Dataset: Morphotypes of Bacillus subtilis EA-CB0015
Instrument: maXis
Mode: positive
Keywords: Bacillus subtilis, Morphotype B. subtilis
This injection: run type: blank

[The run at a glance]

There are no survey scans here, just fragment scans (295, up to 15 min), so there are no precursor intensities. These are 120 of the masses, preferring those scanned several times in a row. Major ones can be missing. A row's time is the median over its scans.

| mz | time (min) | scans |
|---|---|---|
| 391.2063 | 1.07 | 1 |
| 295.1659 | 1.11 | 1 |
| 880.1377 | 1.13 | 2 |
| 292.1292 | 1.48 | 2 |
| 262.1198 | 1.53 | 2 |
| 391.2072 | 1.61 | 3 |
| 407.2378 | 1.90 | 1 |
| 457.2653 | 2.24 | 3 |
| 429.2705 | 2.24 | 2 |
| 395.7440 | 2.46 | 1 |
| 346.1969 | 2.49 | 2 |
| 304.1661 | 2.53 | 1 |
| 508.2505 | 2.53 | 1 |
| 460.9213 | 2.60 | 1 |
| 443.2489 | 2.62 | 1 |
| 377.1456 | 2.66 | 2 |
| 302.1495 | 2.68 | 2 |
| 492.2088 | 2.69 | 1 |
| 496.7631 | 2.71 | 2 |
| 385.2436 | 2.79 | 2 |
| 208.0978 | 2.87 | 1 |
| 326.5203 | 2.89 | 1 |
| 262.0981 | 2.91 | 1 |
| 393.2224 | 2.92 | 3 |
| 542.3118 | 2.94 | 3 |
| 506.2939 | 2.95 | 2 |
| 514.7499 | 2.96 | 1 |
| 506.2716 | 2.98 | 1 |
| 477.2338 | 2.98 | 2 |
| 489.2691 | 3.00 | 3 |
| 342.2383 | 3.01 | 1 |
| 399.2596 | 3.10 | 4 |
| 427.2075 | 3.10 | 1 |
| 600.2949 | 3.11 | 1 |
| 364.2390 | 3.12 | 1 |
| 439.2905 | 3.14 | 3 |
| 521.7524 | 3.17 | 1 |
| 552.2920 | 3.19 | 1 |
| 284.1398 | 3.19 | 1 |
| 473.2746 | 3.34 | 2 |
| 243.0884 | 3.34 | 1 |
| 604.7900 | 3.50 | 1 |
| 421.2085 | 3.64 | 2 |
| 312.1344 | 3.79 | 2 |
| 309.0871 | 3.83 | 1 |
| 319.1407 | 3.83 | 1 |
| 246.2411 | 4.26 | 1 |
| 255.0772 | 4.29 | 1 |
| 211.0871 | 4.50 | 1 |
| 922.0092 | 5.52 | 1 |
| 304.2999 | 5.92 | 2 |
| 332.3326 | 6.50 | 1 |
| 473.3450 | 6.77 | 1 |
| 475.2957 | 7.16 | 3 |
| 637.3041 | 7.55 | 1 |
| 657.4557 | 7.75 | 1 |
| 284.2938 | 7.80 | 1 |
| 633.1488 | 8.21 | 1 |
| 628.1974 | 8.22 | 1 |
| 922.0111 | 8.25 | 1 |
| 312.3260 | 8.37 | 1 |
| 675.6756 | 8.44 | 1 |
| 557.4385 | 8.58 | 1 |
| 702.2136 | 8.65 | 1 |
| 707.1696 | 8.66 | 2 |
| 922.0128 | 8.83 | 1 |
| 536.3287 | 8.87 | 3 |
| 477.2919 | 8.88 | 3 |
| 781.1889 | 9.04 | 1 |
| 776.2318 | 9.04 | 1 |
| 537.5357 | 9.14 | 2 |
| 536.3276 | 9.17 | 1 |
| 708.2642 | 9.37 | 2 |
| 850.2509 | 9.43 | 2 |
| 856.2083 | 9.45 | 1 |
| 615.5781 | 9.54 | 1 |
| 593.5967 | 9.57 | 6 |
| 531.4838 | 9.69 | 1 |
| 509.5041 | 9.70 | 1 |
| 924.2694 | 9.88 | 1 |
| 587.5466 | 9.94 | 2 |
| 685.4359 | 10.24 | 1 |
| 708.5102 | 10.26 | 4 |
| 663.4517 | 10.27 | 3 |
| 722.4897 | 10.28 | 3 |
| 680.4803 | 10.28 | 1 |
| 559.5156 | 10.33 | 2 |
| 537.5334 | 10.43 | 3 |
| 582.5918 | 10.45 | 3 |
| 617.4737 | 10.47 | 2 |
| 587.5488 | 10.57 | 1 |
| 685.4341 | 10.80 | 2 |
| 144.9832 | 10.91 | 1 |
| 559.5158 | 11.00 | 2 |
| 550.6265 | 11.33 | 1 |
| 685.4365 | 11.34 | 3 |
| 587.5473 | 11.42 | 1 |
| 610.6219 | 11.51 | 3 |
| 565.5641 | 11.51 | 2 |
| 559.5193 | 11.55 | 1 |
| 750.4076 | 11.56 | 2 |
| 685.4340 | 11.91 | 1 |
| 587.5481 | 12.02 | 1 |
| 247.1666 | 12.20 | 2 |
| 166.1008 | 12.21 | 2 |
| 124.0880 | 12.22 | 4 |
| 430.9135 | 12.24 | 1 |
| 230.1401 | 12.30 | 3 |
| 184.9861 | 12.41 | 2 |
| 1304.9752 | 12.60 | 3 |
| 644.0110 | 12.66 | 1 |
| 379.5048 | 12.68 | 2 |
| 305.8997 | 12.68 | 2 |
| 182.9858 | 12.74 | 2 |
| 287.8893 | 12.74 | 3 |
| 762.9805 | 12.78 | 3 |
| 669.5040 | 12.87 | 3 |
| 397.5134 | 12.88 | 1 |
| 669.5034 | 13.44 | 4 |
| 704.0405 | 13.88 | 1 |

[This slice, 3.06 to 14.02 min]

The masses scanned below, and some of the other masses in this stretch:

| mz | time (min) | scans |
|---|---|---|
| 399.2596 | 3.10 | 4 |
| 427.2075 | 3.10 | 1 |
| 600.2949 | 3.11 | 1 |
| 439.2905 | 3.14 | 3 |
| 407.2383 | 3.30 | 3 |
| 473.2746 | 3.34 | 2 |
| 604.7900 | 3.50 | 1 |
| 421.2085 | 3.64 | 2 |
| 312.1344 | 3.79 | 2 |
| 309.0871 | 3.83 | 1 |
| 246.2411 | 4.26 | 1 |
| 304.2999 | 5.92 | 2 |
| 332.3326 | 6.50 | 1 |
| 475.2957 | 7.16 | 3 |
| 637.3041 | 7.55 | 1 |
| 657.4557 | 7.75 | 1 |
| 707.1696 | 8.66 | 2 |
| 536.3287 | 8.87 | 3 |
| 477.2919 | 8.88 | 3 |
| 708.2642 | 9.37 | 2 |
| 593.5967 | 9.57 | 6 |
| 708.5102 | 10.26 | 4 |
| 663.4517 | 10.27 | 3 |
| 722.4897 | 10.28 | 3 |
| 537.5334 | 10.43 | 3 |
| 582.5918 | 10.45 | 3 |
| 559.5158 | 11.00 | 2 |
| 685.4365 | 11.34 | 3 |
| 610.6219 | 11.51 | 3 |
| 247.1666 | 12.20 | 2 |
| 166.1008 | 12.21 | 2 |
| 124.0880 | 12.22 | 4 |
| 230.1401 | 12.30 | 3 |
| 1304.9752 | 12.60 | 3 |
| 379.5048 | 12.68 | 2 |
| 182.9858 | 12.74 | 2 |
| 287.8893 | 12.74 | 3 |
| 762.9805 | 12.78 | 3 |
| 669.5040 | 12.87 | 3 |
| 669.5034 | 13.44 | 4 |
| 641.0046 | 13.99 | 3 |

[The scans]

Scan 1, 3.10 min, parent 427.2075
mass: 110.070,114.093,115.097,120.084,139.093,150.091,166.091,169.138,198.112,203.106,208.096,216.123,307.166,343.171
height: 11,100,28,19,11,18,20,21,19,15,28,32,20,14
No formula scored well. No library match.

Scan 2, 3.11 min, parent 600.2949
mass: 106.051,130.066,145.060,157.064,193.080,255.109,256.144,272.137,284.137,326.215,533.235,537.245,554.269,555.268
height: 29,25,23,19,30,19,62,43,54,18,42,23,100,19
Small ions: 145.060 C5H9N2O3+, 130.066 C9H8N+. No formula scored well. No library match.

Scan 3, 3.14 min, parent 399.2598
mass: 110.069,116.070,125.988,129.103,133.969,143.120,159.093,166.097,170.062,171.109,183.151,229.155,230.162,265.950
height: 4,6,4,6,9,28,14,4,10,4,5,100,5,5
Likely formula C19H34N4O5 ([M+H]+, ion C19H35N4O5+). Confidence 0.82.
Assigned peaks: 116.070 = C5H10NO2+; 129.103 = C6H13N2O+; 143.120 = C7H15N2O+; 159.093 = C10H11N2+; 166.097 = C8H12N3O+; 183.151 = C10H19N2O+; 229.155 = C11H21N2O3+
Possible structures for C19H34N4O5 [M+H]+ (probability): 22% CCC(C)C(NC(=O)C1CCCN1C(=O)C(NC(=O)C(C)N)C(C)C)C(=O)O; 4% CCC(C)C(NC(=O)C1CCCN1C(=O)C(NC(=O)CN)C(C)CC)C(=O)O (in silico); 74% not listed

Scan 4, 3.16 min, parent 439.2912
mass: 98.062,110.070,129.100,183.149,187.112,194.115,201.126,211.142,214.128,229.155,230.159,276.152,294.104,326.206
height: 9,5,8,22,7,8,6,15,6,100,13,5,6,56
Tentative composition C22H39N4O5+. Confidence 0.58.
Assigned peaks: 110.070 = C5H8N3+; 183.149 = C10H19N2O+; 187.112 = C13H15O+; 194.115 = C6H16N3O4+; 211.142 = C6H19N4O4+; 229.155 = C11H21N2O3+; 326.206 = C16H28N3O4+
Possible structures for C22H38N4O5 [M+H]+ (probability): 6% CC(C)CC(N)C(=O)N1CCCC1C(=O)N1CCCC1C(=O)NC(CC(C)C)C(=O)O; 5% CCC(C)C(N)C(=O)N1CCCC1C(=O)N1CCCC1C(=O)NC(C(=O)O)C(C)CC (in silico); 3% CCC(C)C(N)C(=O)N1CCCC1C(=O)N1CCCC1C(=O)NC(CC(C)C)C(=O)O (in silico); 86% not listed

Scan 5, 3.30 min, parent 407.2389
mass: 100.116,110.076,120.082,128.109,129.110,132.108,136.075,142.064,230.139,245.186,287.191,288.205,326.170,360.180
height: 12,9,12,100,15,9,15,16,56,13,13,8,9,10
Likely formula C18H34N2O8 ([M+H]+, ion C18H35N2O8+). A better scan would help confirm this. Confidence 0.82.
Assigned peaks: 120.082 = C8H10N+; 128.109 = C7H14NO+; 136.075 = C8H10NO+; 142.064 = C10H8N+; 230.139 = C11H20NO4+; 245.186 = C12H25N2O3+

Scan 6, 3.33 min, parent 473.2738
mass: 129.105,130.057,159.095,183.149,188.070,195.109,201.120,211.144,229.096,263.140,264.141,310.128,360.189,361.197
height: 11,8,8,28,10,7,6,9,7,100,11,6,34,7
Likely formula C25H36N4O5 ([M+H]+, ion C25H37N4O5+). Confidence 0.91. Likely class: Polypeptides. A better scan would help confirm this.
Assigned peaks: 183.149 = C10H19N2O+; 188.070 = C11H10NO2+; 195.109 = C5H15N4O4+; 211.144 = C11H19N2O2+; 229.096 = C13H13N2O2+; 263.140 = C14H19N2O3+
Possible structures for C25H36N4O5 [M+H]+ (probability): 6% CCC(C)C(N)C(=O)N1CCCC1C(=O)N1CCCC1C(=O)NC(Cc1ccccc1)C(=O)O (in silico); 5% CC(C)CC(N)C(=O)N1CCCC1C(=O)N1CCCC1C(=O)NC(Cc1ccccc1)C(=O)O (in silico); 89% not listed

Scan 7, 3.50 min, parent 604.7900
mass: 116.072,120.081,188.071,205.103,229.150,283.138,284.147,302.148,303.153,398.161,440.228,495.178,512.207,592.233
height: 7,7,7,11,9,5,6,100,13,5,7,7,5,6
Small ions: 120.081 C8H10N+, 116.072 C5H10NO2+. No formula scored well. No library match.

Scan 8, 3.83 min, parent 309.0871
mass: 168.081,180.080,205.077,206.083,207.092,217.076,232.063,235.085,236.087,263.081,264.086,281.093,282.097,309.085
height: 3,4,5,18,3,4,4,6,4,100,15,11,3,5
[M+H]+ of C17H12N2O4, probably Flazin, O=C(O)c1cc2c([nH]c3ccccc32)c(-c2ccc(CO)o2)n1. Confidence 0.80.
Assigned peaks: 205.077 = C14H9N2+; 263.081 = C16H11N2O2+ (CH2O2 lost); 281.093 = C16H13N2O3+ (CO lost); 309.085 = C17H13N2O4+ precursor
Possible structures for C17H12N2O4 [M+H]+ (probability): 80% Flazin, O=C(O)c1cc2c([nH]c3ccccc32)c(-c2ccc(CO)o2)n1; 20% not listed

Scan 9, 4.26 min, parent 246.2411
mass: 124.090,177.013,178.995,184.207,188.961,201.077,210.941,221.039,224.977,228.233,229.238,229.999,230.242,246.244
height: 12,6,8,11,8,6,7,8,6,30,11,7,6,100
Tentative composition C14H32NO2+. A better scan would help confirm this.

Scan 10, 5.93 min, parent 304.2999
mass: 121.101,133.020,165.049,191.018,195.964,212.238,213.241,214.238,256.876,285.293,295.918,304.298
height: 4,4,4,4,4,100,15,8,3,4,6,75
The ion is C21H38N+. A better scan would help confirm this. Confidence 0.97.
Assigned peaks: 121.101 = C9H13+; 212.238 = C14H30N+ (C7H8 lost); 304.298 = C21H38N+ precursor

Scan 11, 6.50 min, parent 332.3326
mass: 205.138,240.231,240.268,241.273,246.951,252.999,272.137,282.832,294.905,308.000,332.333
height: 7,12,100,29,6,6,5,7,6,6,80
[M]+ of C23H42N; a weak lead is Benzyl-dimethyl-tetradecylammonium, CCCCCCCCCCCCCC[N+](C)(C)Cc1ccccc1 or something close to it. Confidence 0.57.
Assigned peaks: 240.268 = C16H34N+ (C7H8 lost); 332.333 = C23H42N+ precursor
Possible structures for C23H42N [M]+ (probability): 26% Benzyl-dimethyl-tetradecylammonium, CCCCCCCCCCCCCC[N+](C)(C)Cc1ccccc1; 74% not listed

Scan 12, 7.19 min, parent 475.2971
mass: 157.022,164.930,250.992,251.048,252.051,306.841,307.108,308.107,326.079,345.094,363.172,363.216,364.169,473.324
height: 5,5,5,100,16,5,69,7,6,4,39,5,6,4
Likely formula C28H43O4P ([M+H]+, ion C28H44O4P+). Confidence 0.86.
Assigned peaks: 307.108 = C16H20O4P+; 363.172 = C20H28O4P+

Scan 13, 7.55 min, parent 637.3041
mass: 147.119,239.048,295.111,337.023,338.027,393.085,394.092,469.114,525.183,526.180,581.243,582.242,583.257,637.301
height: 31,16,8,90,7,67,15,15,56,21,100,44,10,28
Tentative composition C33H51O8P2+. Confidence 0.58.
Assigned peaks: 393.085 = C15H23O8P2+; 525.183 = C25H35O8P2+; 581.243 = C29H43O8P2+ (C4H8 lost); 583.257 = C29H45O8P2+ (C4H6 lost); 637.301 = C33H51O8P2+ precursor
Possible structures for C33H50O8P2 [M+H]+ (probability): 47% CC(C)(C)c1ccc(OP2(=O)OCC3(CO2)COP(=O)(Oc2ccc(C(C)(C)C)cc2C(C)(C)C)OC3)c(C(C)(C)C)c1; 53% not listed

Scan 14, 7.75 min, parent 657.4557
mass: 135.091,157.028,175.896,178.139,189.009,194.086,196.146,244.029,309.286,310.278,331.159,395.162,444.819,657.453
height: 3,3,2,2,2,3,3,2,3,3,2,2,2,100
Tentative composition C34H66NaO10+. Another ion of the same compound would help confirm this.

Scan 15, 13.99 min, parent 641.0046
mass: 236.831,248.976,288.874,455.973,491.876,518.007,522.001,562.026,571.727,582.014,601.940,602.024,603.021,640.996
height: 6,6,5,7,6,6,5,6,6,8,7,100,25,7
Formula candidates: C22H20NaO17P2+, score 0.08. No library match.

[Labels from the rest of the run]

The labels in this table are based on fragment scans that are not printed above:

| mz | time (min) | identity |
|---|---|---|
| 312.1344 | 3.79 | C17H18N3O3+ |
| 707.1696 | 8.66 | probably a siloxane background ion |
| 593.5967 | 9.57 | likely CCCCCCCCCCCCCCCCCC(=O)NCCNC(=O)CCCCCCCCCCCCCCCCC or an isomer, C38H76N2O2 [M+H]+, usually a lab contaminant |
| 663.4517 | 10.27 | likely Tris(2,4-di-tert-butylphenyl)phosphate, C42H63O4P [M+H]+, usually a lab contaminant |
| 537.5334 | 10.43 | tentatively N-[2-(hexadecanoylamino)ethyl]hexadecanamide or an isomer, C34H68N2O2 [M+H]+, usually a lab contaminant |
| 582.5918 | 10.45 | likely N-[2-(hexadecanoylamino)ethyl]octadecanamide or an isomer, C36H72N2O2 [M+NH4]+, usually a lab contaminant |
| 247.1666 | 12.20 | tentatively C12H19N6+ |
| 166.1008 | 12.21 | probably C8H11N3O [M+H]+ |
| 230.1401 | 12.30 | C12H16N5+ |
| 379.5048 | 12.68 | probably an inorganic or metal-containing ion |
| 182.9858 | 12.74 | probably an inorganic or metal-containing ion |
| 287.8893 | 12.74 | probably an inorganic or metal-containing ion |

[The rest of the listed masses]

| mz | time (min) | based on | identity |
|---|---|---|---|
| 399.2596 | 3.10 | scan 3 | probably C19H34N4O5 [M+H]+ |
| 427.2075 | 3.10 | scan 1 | unknown |
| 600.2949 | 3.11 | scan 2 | unknown |
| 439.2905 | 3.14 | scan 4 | tentatively C22H39N4O5+ |
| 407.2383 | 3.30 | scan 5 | probably C18H34N2O8 [M+H]+ |
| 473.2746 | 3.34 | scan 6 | probably C25H36N4O5 [M+H]+ |
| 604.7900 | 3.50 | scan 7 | unknown |
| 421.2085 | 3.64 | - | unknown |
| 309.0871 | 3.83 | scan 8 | likely Flazin, C17H12N2O4 [M+H]+ |
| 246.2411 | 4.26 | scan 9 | tentatively C14H32NO2+ |
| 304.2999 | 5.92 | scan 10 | probably C21H38N+ |
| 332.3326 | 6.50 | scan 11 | tentatively Benzyl-dimethyl-tetradecylammonium or an isomer, C23H42N [M]+, usually a lab contaminant |
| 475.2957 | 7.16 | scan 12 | probably C28H43O4P [M+H]+ |
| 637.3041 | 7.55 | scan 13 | tentatively C33H51O8P2+ |
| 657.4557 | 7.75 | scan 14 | tentatively C34H66NaO10+ |
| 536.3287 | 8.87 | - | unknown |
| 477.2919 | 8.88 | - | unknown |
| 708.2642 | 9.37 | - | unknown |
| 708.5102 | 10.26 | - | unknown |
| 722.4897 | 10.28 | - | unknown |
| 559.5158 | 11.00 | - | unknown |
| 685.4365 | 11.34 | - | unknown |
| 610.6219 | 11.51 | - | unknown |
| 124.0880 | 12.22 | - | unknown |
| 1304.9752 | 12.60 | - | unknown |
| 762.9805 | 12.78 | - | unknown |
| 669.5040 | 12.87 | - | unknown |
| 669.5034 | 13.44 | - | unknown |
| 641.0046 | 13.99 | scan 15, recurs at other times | unknown (perhaps background, or a peak's tail) |